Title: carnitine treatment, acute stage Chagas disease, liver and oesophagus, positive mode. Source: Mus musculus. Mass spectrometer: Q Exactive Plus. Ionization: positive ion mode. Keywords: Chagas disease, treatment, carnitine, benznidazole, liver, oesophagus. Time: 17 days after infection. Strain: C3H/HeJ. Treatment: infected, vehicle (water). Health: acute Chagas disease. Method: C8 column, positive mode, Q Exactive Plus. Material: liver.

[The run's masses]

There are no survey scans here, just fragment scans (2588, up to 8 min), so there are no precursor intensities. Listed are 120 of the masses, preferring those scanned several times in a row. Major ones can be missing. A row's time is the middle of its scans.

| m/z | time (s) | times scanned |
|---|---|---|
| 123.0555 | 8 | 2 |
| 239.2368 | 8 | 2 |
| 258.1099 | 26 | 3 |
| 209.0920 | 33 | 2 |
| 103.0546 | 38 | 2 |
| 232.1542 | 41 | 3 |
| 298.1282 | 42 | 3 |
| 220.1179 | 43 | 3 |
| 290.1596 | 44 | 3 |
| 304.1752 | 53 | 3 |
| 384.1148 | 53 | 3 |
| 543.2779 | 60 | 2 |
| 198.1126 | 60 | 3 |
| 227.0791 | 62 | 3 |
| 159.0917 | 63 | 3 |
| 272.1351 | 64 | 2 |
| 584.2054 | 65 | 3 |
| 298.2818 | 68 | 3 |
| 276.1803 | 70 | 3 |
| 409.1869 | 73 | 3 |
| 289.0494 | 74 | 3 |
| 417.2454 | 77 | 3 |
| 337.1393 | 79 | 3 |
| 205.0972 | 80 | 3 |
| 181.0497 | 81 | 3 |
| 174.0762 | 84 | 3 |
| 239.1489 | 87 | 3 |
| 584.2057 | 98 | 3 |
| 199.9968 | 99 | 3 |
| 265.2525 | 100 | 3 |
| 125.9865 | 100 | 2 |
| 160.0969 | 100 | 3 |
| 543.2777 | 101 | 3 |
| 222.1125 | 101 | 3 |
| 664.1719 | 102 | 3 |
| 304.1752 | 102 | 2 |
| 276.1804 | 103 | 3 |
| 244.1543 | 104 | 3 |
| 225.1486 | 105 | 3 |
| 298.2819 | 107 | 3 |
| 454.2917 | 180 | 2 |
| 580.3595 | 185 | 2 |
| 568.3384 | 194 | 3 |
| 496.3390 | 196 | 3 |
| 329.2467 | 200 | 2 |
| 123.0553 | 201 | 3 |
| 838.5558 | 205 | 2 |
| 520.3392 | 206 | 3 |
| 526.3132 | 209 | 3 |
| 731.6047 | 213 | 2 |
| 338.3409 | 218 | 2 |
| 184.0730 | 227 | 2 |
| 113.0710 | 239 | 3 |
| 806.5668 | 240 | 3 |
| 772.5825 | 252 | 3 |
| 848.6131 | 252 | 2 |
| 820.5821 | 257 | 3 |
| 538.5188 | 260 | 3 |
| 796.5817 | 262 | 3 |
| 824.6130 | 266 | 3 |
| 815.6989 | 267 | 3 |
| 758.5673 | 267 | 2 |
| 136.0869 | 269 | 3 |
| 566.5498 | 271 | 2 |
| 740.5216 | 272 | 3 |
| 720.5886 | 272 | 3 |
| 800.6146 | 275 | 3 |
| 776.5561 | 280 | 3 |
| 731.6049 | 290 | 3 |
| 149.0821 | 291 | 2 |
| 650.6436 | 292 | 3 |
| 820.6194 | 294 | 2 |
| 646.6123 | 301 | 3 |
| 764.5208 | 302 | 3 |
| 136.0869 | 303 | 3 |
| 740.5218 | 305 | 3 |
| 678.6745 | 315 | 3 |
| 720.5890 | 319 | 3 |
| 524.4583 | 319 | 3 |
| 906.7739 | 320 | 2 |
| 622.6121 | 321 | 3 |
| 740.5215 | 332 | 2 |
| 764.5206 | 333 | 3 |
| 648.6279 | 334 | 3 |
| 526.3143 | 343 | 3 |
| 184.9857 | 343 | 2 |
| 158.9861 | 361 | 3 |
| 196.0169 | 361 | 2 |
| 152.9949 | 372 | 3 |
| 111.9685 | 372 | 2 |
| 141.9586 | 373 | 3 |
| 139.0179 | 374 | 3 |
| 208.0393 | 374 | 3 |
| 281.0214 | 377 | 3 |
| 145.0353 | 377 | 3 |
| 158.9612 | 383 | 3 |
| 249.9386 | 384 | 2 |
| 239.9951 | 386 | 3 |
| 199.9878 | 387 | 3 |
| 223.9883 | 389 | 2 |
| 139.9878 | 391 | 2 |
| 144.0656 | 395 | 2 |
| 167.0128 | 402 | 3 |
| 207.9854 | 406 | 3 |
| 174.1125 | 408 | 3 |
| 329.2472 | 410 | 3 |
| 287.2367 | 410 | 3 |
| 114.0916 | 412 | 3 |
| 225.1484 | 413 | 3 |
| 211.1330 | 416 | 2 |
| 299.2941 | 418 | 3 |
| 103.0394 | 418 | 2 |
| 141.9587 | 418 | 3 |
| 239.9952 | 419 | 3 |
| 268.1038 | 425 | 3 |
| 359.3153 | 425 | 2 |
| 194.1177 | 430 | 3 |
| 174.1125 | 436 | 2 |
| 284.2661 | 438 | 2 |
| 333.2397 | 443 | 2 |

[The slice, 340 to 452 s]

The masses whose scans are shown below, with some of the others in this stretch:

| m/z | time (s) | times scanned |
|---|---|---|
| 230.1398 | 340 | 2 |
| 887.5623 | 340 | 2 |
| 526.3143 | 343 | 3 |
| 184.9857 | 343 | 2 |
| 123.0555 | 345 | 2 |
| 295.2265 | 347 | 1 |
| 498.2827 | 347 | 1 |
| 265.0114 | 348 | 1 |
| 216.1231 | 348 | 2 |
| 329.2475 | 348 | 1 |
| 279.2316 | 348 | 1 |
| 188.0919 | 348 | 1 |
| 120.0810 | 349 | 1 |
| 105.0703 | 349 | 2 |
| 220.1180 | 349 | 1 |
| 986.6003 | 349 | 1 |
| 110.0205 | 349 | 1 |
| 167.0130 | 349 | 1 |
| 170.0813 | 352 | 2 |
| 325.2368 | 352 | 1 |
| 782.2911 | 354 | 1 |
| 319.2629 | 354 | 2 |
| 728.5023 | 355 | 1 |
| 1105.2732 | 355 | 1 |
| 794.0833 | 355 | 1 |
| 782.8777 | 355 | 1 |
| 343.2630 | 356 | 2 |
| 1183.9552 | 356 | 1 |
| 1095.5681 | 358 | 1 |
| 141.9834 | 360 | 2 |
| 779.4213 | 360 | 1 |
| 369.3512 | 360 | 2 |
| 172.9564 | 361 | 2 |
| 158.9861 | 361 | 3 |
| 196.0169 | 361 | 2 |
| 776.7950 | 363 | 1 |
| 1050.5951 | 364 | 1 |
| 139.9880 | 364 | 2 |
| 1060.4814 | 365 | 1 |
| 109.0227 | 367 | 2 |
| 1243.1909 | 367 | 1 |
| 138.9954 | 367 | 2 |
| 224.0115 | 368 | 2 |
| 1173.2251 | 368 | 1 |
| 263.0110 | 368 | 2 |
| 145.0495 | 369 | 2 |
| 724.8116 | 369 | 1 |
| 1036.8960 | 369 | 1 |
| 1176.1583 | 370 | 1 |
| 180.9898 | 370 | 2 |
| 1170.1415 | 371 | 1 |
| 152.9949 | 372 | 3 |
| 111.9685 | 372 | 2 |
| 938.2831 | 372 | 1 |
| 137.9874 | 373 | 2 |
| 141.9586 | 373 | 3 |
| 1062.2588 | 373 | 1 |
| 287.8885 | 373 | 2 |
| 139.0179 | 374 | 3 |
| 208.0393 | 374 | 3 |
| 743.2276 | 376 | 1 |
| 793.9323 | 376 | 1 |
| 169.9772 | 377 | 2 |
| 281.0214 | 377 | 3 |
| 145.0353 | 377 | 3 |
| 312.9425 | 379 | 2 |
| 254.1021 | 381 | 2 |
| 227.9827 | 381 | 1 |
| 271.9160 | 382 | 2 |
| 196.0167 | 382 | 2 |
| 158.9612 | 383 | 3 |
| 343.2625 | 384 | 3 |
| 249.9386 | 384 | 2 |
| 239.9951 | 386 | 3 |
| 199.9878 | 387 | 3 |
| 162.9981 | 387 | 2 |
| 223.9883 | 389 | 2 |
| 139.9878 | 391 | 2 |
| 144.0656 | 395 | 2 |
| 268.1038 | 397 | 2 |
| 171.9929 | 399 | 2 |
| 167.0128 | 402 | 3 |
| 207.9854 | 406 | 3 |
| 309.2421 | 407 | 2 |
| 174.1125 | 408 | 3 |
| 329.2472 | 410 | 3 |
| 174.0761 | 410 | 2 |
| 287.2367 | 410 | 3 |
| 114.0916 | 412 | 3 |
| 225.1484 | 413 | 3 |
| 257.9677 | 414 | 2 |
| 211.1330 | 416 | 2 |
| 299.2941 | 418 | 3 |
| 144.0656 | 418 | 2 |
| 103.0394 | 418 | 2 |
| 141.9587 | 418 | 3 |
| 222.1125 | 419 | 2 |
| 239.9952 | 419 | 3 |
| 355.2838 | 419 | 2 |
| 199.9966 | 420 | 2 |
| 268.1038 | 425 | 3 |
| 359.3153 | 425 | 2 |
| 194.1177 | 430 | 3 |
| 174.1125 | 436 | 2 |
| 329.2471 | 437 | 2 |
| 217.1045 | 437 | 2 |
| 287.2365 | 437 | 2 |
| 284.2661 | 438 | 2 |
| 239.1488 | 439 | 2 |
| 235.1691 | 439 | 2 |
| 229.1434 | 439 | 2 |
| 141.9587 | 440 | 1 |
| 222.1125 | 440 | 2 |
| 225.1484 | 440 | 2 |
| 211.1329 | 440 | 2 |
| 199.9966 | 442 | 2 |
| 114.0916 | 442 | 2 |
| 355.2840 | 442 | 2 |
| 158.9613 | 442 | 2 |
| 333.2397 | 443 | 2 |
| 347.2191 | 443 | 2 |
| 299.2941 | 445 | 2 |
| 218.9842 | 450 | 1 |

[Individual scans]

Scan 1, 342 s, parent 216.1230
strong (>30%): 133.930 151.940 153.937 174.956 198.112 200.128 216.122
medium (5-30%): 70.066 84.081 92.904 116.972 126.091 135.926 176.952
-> Composition C10H18NO4+; not identified further. A better scan would help confirm this. Much of the strong signal is not assigned to this ion.

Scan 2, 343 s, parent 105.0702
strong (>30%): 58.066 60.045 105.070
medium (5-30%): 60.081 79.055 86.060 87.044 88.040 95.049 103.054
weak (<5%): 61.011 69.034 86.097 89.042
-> Composition C8H9+; not identified further. May be an in-source fragment. Much of the strong signal is not assigned to this ion.

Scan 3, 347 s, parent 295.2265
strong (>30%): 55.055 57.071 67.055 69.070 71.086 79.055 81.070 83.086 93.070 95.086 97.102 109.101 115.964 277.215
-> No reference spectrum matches. No confident formula. Fragments with one fitting formula: 109.101 C8H13+, 97.102 C7H13+, 95.086 C7H11+, 93.070 C7H9+, 83.086 C6H11+, 81.070 C6H9+, 79.055 C6H7+, 71.086 C5H11+, 69.070 C5H9+, 67.055 C5H7+, 57.071 C4H9+, 55.055 C4H7+.

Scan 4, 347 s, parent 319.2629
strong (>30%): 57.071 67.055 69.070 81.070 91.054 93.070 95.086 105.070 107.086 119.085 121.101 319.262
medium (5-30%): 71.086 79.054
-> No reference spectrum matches. No confident formula. Fragments with one fitting formula: 121.101 C9H13+, 119.085 C9H11+, 107.086 C8H11+, 105.070 C8H9+, 95.086 C7H11+, 93.070 C7H9+, 91.054 C7H7+, 81.070 C6H9+, 79.054 C6H7+, 71.086 C5H11+, 69.070 C5H9+, 67.055 C5H7+, 57.071 C4H9+. Commonly read as 91.054 (benzyl or tropylium), though other structures fit.

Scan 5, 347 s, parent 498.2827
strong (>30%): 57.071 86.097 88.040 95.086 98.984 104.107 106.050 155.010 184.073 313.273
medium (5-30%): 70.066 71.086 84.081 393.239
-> Tentatively the lipid LPS 16:0 (C22H44NO9P, [M+H]+).
Peak formulas, by exact mass: 57.071 C4H9+; 70.066 C4H8N+; 71.086 C5H11+; 84.081 C5H10N+; 86.097 C5H12N+; 88.040 C3H6NO2+; 95.086 C7H11+; 98.984 H4O4P+; 104.107 C5H14NO+; 106.050 C3H8NO3+; 155.010 C3H8O5P+; 184.073 C5H15NO4P+; 313.273 C19H37O3+; 393.239 C19H38O6P+

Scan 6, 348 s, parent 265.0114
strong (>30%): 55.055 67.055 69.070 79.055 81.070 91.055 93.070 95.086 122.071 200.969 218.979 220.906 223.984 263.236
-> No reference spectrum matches. No confident formula. Fragments with one fitting formula: 81.070 C6H9+, 79.055 C6H7+, 69.070 C5H9+, 67.055 C5H7+, 55.055 C4H7+.

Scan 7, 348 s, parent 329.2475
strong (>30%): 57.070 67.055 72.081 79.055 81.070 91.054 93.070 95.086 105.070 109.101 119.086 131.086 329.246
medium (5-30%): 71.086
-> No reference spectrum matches. No confident formula. Fragments with one fitting formula: 131.086 C10H11+, 119.086 C9H11+, 109.101 C8H13+, 105.070 C8H9+, 95.086 C7H11+, 93.070 C7H9+, 91.054 C7H7+, 81.070 C6H9+, 79.055 C6H7+, 72.081 C4H10N+, 71.086 C5H11+, 67.055 C5H7+, 57.070 C4H9+. Commonly read as 91.054 (benzyl or tropylium), though other structures fit.

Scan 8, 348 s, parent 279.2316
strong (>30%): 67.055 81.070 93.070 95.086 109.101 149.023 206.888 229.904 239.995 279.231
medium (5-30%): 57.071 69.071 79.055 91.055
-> Composition C18H31O2+; not identified further.
Peak formulas, by exact mass: 57.071 C4H9+; 67.055 C5H7+; 69.071 C5H9+; 79.055 C6H7+; 81.070 C6H9+; 91.055 C7H7+; 93.070 C7H9+; 95.086 C7H11+; 109.101 C8H13+; 279.231 C18H31O2+ (precursor)

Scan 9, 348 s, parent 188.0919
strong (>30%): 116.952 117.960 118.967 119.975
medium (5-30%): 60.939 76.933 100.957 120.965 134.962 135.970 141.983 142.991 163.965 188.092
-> Ion formula probably C8H14NO4+. Another ion of the same compound would help confirm this. Much of the strong signal is not assigned to this ion.

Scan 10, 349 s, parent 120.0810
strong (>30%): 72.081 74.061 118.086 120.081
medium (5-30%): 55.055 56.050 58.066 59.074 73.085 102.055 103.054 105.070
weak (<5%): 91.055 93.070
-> Composition C8H10N+; not identified further.

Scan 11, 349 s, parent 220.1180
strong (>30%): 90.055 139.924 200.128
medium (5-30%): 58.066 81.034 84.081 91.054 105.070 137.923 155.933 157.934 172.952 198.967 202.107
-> Ion formula probably C9H18NO5+. This spectrum alone may not be enough to confirm it.
Peak formulas, by exact mass: 58.066 C3H8N+; 81.034 C5H5O+; 84.081 C5H10N+; 90.055 C3H8NO2+; 91.054 C7H7+; 105.070 C8H9+; 202.107 C9H16NO4+ loss of H2O

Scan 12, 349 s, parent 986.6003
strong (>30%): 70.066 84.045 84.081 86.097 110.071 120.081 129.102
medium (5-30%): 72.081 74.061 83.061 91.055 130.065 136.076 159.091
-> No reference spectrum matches. No confident formula. Fragments with one fitting formula: 159.091 C10H11N2+, 130.065 C9H8N+, 120.081 C8H10N+, 110.071 C5H8N3+, 91.055 C7H7+, 86.097 C5H12N+, 84.081 C5H10N+, 84.045 C4H6NO+, 83.061 C4H7N2+, 74.061 C3H8NO+, 72.081 C4H10N+, 70.066 C4H8N+. Commonly read as 120.081 (phenylalanine immonium), 110.071 (histidine immonium), 84.081 (lysine or pipecolate immonium), though other structures fit.

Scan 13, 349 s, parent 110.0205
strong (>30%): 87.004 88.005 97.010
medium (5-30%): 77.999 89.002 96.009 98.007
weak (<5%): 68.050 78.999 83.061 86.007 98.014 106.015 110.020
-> Likely inorganic or metal-containing ion. A better scan would help confirm this.

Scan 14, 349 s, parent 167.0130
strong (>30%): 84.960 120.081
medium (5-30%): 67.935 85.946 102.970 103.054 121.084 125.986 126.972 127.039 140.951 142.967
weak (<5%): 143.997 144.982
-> Likely inorganic or metal-containing ion. A better scan would help confirm this.

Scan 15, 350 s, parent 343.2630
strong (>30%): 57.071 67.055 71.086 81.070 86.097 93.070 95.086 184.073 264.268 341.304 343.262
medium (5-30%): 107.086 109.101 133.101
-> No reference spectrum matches. No confident formula. Fragments with one fitting formula: 133.101 C10H13+, 109.101 C8H13+, 107.086 C8H11+, 95.086 C7H11+, 93.070 C7H9+, 86.097 C5H12N+, 81.070 C6H9+, 71.086 C5H11+, 67.055 C5H7+, 57.071 C4H9+.

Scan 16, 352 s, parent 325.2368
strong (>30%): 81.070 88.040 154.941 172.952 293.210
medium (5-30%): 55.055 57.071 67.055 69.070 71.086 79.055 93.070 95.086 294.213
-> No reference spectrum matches. No confident formula. Fragments with one fitting formula: 95.086 C7H11+, 93.070 C7H9+, 88.040 C3H6NO2+, 81.070 C6H9+, 79.055 C6H7+, 71.086 C5H11+, 69.070 C5H9+, 67.055 C5H7+, 57.071 C4H9+, 55.055 C4H7+.

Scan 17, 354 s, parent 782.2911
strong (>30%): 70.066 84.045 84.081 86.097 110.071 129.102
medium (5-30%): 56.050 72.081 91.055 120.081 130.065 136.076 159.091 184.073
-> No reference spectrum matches. No confident formula. Fragments with one fitting formula: 159.091 C10H11N2+, 130.065 C9H8N+, 120.081 C8H10N+, 110.071 C5H8N3+, 91.055 C7H7+, 86.097 C5H12N+, 84.081 C5H10N+, 84.045 C4H6NO+, 72.081 C4H10N+, 70.066 C4H8N+, 56.050 C3H6N+. Commonly read as 120.081 (phenylalanine immonium), 110.071 (histidine immonium), 84.081 (lysine or pipecolate immonium), though other structures fit.

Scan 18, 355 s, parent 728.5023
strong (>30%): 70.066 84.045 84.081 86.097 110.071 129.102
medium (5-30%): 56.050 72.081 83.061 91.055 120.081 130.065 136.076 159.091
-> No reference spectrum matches. No confident formula. Fragments with one fitting formula: 159.091 C10H11N2+, 130.065 C9H8N+, 120.081 C8H10N+, 110.071 C5H8N3+, 91.055 C7H7+, 86.097 C5H12N+, 84.081 C5H10N+, 84.045 C4H6NO+, 83.061 C4H7N2+, 72.081 C4H10N+, 70.066 C4H8N+, 56.050 C3H6N+. Commonly read as 120.081 (phenylalanine immonium), 110.071 (histidine immonium), 86.097 (leucine or isoleucine immonium), though other structures fit.

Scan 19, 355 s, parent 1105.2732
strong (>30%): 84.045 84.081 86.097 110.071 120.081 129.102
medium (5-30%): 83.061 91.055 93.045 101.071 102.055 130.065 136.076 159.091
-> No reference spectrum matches. No confident formula. Fragments with one fitting formula: 159.091 C10H11N2+, 130.065 C9H8N+, 120.081 C8H10N+, 110.071 C5H8N3+, 102.055 C4H8NO2+, 101.071 C4H9N2O+, 93.045 C5H5N2+, 91.055 C7H7+, 86.097 C5H12N+, 84.081 C5H10N+, 84.045 C4H6NO+, 83.061 C4H7N2+. Commonly read as 120.081 (phenylalanine immonium), 110.071 (histidine immonium), 84.081 (lysine or pipecolate immonium), though other structures fit.

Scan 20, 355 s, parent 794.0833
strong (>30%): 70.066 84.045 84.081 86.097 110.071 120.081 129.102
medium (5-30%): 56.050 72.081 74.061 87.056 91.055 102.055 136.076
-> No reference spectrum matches. No confident formula. Fragments with one fitting formula: 120.081 C8H10N+, 110.071 C5H8N3+, 102.055 C4H8NO2+, 91.055 C7H7+, 87.056 C3H7N2O+, 86.097 C5H12N+, 84.081 C5H10N+, 84.045 C4H6NO+, 74.061 C3H8NO+, 72.081 C4H10N+, 70.066 C4H8N+, 56.050 C3H6N+. Commonly read as 120.081 (phenylalanine immonium), 110.071 (histidine immonium), 86.097 (leucine or isoleucine immonium), though other structures fit.

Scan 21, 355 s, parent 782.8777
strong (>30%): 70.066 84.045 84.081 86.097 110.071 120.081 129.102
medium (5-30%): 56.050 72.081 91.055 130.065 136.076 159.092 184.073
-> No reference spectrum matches. No confident formula. Fragments with one fitting formula: 159.092 C10H11N2+, 130.065 C9H8N+, 120.081 C8H10N+, 110.071 C5H8N3+, 91.055 C7H7+, 86.097 C5H12N+, 84.081 C5H10N+, 84.045 C4H6NO+, 72.081 C4H10N+, 70.066 C4H8N+, 56.050 C3H6N+. Commonly read as 120.081 (phenylalanine immonium), 110.071 (histidine immonium), 84.081 (lysine or pipecolate immonium), though other structures fit.

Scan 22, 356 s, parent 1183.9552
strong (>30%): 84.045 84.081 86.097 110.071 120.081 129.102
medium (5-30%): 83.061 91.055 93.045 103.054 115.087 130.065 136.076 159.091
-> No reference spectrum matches. No confident formula. Fragments with one fitting formula: 159.091 C10H11N2+, 130.065 C9H8N+, 120.081 C8H10N+, 115.087 C5H11N2O+, 110.071 C5H8N3+, 103.054 C8H7+, 93.045 C5H5N2+, 91.055 C7H7+, 86.097 C5H12N+, 84.081 C5H10N+, 84.045 C4H6NO+, 83.061 C4H7N2+. Commonly read as 120.081 (phenylalanine immonium), 110.071 (histidine immonium), 84.081 (lysine or pipecolate immonium), though other structures fit.

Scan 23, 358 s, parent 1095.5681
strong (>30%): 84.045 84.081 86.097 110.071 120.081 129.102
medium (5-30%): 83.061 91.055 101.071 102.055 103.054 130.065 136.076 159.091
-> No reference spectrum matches. No confident formula. Fragments with one fitting formula: 159.091 C10H11N2+, 130.065 C9H8N+, 120.081 C8H10N+, 110.071 C5H8N3+, 103.054 C8H7+, 102.055 C4H8NO2+, 101.071 C4H9N2O+, 91.055 C7H7+, 86.097 C5H12N+, 84.081 C5H10N+, 84.045 C4H6NO+, 83.061 C4H7N2+. Commonly read as 120.081 (phenylalanine immonium), 110.071 (histidine immonium), 86.097 (leucine or isoleucine immonium), though other structures fit.

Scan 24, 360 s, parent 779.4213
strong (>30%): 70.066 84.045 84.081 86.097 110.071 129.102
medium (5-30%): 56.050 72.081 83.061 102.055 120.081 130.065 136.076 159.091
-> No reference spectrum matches. No confident formula. Fragments with one fitting formula: 159.091 C10H11N2+, 130.065 C9H8N+, 120.081 C8H10N+, 110.071 C5H8N3+, 102.055 C4H8NO2+, 86.097 C5H12N+, 84.081 C5H10N+, 84.045 C4H6NO+, 83.061 C4H7N2+, 72.081 C4H10N+, 70.066 C4H8N+, 56.050 C3H6N+. Commonly read as 120.081 (phenylalanine immonium), 110.071 (histidine immonium), 86.097 (leucine or isoleucine immonium), though other structures fit.

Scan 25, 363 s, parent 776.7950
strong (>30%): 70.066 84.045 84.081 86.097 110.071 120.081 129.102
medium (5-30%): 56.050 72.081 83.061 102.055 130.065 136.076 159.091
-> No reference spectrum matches. No confident formula. Fragments with one fitting formula: 159.091 C10H11N2+, 130.065 C9H8N+, 120.081 C8H10N+, 110.071 C5H8N3+, 102.055 C4H8NO2+, 86.097 C5H12N+, 84.081 C5H10N+, 84.045 C4H6NO+, 83.061 C4H7N2+, 72.081 C4H10N+, 70.066 C4H8N+, 56.050 C3H6N+. Commonly read as 120.081 (phenylalanine immonium), 110.071 (histidine immonium), 86.097 (leucine or isoleucine immonium), though other structures fit.

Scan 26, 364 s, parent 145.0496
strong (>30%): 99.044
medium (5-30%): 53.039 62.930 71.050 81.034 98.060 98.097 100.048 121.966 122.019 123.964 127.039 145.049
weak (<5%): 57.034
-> Composition C6H9O4+; not identified further.
Peak formulas, by exact mass: 53.039 C4H5+ loss of C2H4O4; 57.034 C3H5O+ loss of C3H4O3; 71.050 C4H7O+ loss of C2H2O3; 81.034 C5H5O+ loss of CH2O2 + H2O; 99.044 C5H7O2+ loss of CH2O2; 127.039 C6H7O3+ loss of H2O; 145.049 C6H9O4+ (precursor)

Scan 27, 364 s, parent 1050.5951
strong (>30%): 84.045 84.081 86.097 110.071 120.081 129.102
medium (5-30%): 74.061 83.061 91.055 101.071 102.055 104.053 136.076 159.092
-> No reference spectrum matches. No confident formula. Fragments with one fitting formula: 159.092 C10H11N2+, 120.081 C8H10N+, 110.071 C5H8N3+, 102.055 C4H8NO2+, 101.071 C4H9N2O+, 91.055 C7H7+, 86.097 C5H12N+, 84.081 C5H10N+, 84.045 C4H6NO+, 83.061 C4H7N2+, 74.061 C3H8NO+. Commonly read as 120.081 (phenylalanine immonium), 110.071 (histidine immonium), 86.097 (leucine or isoleucine immonium), though other structures fit.

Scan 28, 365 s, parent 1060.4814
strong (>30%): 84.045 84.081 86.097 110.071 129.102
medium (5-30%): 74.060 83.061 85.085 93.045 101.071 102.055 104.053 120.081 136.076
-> Ion formula probably C49H66N13O14+.
Peak formulas, by exact mass: 74.060 C3H8NO+; 83.061 C4H7N2+; 84.045 C4H6NO+; 84.081 C5H10N+; 86.097 C5H12N+; 93.045 C5H5N2+; 101.071 C4H9N2O+; 102.055 C4H8NO2+; 110.071 C5H8N3+; 120.081 C8H10N+; 129.102 C6H13N2O+; 136.076 C8H10NO+

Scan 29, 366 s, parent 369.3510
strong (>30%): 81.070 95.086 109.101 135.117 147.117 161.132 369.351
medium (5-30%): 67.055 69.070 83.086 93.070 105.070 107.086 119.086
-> Composition C27H45+; not identified further. Likely class: Steroids and steroid derivatives.
Peak formulas, by exact mass: 67.055 C5H7+; 69.070 C5H9+; 81.070 C6H9+; 83.086 C6H11+; 93.070 C7H9+; 95.086 C7H11+; 105.070 C8H9+; 107.086 C8H11+; 109.101 C8H13+; 119.086 C9H11+; 135.117 C10H15+; 147.117 C11H15+; 161.132 C12H17+; 369.351 C27H45+ (precursor)

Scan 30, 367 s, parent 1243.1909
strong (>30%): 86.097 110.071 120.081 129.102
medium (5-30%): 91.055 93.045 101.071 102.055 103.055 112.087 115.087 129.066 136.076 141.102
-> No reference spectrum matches. No confident formula. Fragments with one fitting formula: 129.066 C5H9N2O2+, 120.081 C8H10N+, 115.087 C5H11N2O+, 112.087 C5H10N3+, 110.071 C5H8N3+, 103.055 C8H7+, 102.055 C4H8NO2+, 101.071 C4H9N2O+, 93.045 C5H5N2+, 91.055 C7H7+, 86.097 C5H12N+. Commonly read as 120.081 (phenylalanine immonium), 110.071 (histidine immonium), 91.055 (benzyl or tropylium), though other structures fit.

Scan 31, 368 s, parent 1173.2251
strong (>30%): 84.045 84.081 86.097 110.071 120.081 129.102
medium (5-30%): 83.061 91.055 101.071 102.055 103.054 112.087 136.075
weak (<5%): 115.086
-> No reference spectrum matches. No confident formula. Fragments with one fitting formula: 120.081 C8H10N+, 112.087 C5H10N3+, 110.071 C5H8N3+, 103.054 C8H7+, 102.055 C4H8NO2+, 101.071 C4H9N2O+, 91.055 C7H7+, 86.097 C5H12N+, 84.081 C5H10N+, 84.045 C4H6NO+, 83.061 C4H7N2+. Commonly read as 120.081 (phenylalanine immonium), 110.071 (histidine immonium), 86.097 (leucine or isoleucine immonium), though other structures fit.

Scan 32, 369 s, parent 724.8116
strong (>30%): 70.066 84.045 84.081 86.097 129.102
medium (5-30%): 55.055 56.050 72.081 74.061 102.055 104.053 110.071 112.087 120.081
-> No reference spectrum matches. No confident formula. Fragments with one fitting formula: 120.081 C8H10N+, 110.071 C5H8N3+, 102.055 C4H8NO2+, 86.097 C5H12N+, 84.081 C5H10N+, 84.045 C4H6NO+, 74.061 C3H8NO+, 72.081 C4H10N+, 70.066 C4H8N+, 56.050 C3H6N+, 55.055 C4H7+. Commonly read as 120.081 (phenylalanine immonium), 110.071 (histidine immonium), 86.097 (leucine or isoleucine immonium), though other structures fit.

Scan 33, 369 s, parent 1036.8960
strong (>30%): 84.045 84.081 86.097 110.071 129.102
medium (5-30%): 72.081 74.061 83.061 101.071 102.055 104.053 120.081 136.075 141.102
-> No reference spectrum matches. No confident formula. Fragments with one fitting formula: 120.081 C8H10N+, 110.071 C5H8N3+, 102.055 C4H8NO2+, 101.071 C4H9N2O+, 86.097 C5H12N+, 84.081 C5H10N+, 84.045 C4H6NO+, 83.061 C4H7N2+, 74.061 C3H8NO+, 72.081 C4H10N+. Commonly read as 120.081 (phenylalanine immonium), 110.071 (histidine immonium), 86.097 (leucine or isoleucine immonium), though other structures fit.

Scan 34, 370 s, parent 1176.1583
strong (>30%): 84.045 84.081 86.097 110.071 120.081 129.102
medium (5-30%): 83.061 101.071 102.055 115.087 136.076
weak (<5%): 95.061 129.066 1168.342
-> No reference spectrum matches. No confident formula. Fragments with one fitting formula: 120.081 C8H10N+, 115.087 C5H11N2O+, 110.071 C5H8N3+, 102.055 C4H8NO2+, 101.071 C4H9N2O+, 86.097 C5H12N+, 84.081 C5H10N+, 84.045 C4H6NO+, 83.061 C4H7N2+. Commonly read as 120.081 (phenylalanine immonium), 110.071 (histidine immonium), 86.097 (leucine or isoleucine immonium), though other structures fit.

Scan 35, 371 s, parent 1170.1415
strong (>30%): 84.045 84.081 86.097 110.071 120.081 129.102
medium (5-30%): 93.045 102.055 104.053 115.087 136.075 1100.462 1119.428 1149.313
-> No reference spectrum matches. No confident formula. Fragments with one fitting formula: 120.081 C8H10N+, 115.087 C5H11N2O+, 110.071 C5H8N3+, 102.055 C4H8NO2+, 93.045 C5H5N2+, 86.097 C5H12N+, 84.081 C5H10N+, 84.045 C4H6NO+. Commonly read as 120.081 (phenylalanine immonium), 110.071 (histidine immonium), 86.097 (leucine or isoleucine immonium), though other structures fit.

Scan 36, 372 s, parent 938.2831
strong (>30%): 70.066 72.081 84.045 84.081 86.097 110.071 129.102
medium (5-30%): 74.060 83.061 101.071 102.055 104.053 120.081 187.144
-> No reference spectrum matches. No confident formula. Fragments with one fitting formula: 120.081 C8H10N+, 110.071 C5H8N3+, 102.055 C4H8NO2+, 101.071 C4H9N2O+, 86.097 C5H12N+, 84.081 C5H10N+, 84.045 C4H6NO+, 83.061 C4H7N2+, 74.060 C3H8NO+, 72.081 C4H10N+, 70.066 C4H8N+. Commonly read as 110.071 (histidine immonium), 86.097 (leucine or isoleucine immonium), 84.081 (lysine or pipecolate immonium), though other structures fit.

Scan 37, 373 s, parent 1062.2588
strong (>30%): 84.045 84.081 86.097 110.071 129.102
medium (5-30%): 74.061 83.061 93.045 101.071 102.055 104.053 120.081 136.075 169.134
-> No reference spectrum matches. No confident formula. Fragments with one fitting formula: 120.081 C8H10N+, 110.071 C5H8N3+, 102.055 C4H8NO2+, 101.071 C4H9N2O+, 93.045 C5H5N2+, 86.097 C5H12N+, 84.081 C5H10N+, 84.045 C4H6NO+, 83.061 C4H7N2+, 74.061 C3H8NO+. Commonly read as 110.071 (histidine immonium), 86.097 (leucine or isoleucine immonium), 84.081 (lysine or pipecolate immonium), though other structures fit.

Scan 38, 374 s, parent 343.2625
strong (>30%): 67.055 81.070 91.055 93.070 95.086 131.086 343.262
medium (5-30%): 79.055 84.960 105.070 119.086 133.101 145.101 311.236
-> Composition C23H35O2+; not identified further.
Peak formulas, by exact mass: 67.055 C5H7+; 79.055 C6H7+; 81.070 C6H9+; 91.055 C7H7+; 93.070 C7H9+; 95.086 C7H11+; 105.070 C8H9+; 119.086 C9H11+; 131.086 C10H11+; 133.101 C10H13+; 145.101 C11H13+; 311.236 C22H31O+ loss of CH4O; 343.262 C23H35O2+ (precursor)

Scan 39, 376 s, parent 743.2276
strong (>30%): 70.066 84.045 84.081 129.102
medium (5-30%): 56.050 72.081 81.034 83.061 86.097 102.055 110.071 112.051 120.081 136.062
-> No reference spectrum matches. No confident formula. Fragments with one fitting formula: 120.081 C8H10N+, 112.051 C4H6N3O+, 110.071 C5H8N3+, 102.055 C4H8NO2+, 86.097 C5H12N+, 84.081 C5H10N+, 84.045 C4H6NO+, 83.061 C4H7N2+, 81.034 C5H5O+, 72.081 C4H10N+, 70.066 C4H8N+, 56.050 C3H6N+. Commonly read as 110.071 (histidine immonium), 86.097 (leucine or isoleucine immonium), 84.081 (lysine or pipecolate immonium), though other structures fit.

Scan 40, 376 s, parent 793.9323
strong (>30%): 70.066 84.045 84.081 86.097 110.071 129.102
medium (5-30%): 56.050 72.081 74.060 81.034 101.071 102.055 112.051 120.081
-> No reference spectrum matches. No confident formula. Fragments with one fitting formula: 120.081 C8H10N+, 110.071 C5H8N3+, 102.055 C4H8NO2+, 101.071 C4H9N2O+, 86.097 C5H12N+, 84.081 C5H10N+, 84.045 C4H6NO+, 81.034 C5H5O+, 74.060 C3H8NO+, 72.081 C4H10N+, 70.066 C4H8N+, 56.050 C3H6N+. Commonly read as 110.071 (histidine immonium), 86.097 (leucine or isoleucine immonium), 84.081 (lysine or pipecolate immonium), though other structures fit.

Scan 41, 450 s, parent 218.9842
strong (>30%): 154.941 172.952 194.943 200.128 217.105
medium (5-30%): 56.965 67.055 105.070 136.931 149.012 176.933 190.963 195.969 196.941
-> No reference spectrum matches. No confident formula.

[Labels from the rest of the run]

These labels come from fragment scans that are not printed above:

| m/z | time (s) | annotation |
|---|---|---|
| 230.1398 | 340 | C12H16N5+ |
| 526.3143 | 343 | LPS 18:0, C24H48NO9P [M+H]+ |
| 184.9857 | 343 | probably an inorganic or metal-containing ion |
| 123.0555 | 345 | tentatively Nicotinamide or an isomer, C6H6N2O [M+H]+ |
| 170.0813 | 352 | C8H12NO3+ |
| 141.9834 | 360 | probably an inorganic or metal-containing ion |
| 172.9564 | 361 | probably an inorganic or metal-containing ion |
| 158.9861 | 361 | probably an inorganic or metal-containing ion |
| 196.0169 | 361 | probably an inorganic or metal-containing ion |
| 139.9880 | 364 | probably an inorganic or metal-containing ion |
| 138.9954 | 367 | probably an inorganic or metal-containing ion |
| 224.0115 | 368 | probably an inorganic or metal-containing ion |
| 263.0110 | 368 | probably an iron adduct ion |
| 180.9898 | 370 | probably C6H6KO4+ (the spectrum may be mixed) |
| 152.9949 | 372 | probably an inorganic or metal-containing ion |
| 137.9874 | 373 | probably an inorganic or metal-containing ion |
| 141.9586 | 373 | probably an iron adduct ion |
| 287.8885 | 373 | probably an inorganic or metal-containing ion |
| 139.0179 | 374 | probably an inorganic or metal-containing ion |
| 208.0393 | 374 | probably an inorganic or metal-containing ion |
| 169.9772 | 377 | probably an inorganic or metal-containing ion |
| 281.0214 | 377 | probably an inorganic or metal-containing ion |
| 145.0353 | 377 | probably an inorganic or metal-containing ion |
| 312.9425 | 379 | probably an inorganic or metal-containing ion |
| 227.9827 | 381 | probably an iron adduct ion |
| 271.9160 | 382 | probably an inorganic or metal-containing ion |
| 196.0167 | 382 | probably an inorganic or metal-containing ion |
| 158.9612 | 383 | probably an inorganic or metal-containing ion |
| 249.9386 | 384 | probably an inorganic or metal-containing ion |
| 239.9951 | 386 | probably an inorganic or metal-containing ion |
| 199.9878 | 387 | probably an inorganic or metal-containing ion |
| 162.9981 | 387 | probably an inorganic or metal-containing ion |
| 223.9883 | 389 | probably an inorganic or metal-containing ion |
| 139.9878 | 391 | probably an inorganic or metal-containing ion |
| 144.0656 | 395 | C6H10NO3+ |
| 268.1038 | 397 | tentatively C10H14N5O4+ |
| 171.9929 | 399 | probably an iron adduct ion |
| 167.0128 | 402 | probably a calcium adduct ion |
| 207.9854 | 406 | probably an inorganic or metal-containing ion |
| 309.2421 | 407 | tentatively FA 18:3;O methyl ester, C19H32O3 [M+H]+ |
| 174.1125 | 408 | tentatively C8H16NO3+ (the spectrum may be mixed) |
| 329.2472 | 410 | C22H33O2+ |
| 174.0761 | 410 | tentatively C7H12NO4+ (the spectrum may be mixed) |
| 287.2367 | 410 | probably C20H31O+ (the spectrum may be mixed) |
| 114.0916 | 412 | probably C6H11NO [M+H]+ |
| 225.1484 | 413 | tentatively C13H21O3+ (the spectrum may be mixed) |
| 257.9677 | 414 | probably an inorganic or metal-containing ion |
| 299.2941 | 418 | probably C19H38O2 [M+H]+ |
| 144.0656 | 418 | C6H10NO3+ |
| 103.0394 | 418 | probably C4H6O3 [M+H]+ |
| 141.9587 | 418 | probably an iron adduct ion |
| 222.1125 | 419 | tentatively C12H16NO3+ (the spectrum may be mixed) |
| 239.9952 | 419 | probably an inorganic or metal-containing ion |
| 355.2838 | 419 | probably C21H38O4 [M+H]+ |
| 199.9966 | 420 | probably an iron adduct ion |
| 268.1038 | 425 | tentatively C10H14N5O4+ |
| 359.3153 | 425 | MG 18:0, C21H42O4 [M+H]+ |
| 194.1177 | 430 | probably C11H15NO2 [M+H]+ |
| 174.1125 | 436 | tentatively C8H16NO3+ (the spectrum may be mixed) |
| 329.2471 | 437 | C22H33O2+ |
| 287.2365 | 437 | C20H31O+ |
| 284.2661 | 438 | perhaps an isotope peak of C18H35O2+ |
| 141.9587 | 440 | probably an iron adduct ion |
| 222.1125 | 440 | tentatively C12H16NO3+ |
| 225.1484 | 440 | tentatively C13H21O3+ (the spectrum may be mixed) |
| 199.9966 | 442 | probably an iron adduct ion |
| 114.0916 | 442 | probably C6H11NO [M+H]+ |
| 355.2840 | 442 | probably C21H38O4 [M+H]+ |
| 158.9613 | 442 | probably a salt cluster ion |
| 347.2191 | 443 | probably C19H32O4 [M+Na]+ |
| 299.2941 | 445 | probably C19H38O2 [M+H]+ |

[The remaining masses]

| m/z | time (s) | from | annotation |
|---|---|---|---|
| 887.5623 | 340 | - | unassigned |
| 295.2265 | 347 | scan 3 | unassigned |
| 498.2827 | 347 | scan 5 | tentatively LPS 16:0, C22H44NO9P [M+H]+ |
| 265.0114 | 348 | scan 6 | unassigned |
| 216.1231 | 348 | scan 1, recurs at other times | probably C10H18NO4+ (the spectrum may be mixed) (perhaps background, or a peak's tail) |
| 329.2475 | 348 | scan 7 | unassigned |
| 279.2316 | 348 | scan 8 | C18H31O2+ |
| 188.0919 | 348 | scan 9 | tentatively C8H14NO4+ (the spectrum may be mixed) |
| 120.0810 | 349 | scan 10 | probably C8H10N+ |
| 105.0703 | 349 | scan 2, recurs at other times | probably C8H9+ (the spectrum may be mixed) (perhaps background, or a peak's tail) |
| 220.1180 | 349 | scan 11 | tentatively C9H18NO5+ |
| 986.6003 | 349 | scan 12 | unassigned |
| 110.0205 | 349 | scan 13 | probably an inorganic or metal-containing ion |
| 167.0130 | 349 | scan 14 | probably an inorganic or metal-containing ion |
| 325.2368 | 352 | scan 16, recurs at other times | unassigned (perhaps background, or a peak's tail) |
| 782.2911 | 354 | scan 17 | unassigned |
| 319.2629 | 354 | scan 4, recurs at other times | unassigned (perhaps background, or a peak's tail) |
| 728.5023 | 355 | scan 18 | unassigned |
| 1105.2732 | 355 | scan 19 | unassigned |
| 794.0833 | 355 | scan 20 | unassigned |
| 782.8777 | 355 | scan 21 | unassigned |
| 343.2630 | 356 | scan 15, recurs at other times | unassigned (perhaps background, or a peak's tail) |
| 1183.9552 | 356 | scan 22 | unassigned |
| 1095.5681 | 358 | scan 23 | unassigned |
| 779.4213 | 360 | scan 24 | unassigned |
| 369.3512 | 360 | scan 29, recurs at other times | C27H45+ (perhaps background, or a peak's tail) |
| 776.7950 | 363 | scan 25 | unassigned |
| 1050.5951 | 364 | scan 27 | unassigned |
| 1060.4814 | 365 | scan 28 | tentatively C49H66N13O14+ |
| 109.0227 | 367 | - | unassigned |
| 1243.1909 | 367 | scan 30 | unassigned |
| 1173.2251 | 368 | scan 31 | unassigned |
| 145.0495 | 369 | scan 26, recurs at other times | C6H9O4+ (perhaps background, or a peak's tail) |
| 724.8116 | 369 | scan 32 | unassigned |
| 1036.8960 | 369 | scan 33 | unassigned |
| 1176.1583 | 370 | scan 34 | unassigned |
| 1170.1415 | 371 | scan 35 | unassigned |
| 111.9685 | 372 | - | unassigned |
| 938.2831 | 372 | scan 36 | unassigned |
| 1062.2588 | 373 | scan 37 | unassigned |
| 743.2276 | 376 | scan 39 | unassigned |
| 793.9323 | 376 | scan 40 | unassigned |
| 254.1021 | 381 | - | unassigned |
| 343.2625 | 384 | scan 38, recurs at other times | C23H35O2+ (perhaps background, or a peak's tail) |
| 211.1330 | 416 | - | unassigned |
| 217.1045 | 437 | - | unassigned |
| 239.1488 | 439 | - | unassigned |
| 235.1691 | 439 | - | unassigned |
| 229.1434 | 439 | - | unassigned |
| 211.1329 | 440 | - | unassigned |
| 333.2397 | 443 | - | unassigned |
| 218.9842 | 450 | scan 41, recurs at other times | unassigned (perhaps background, or a peak's tail) |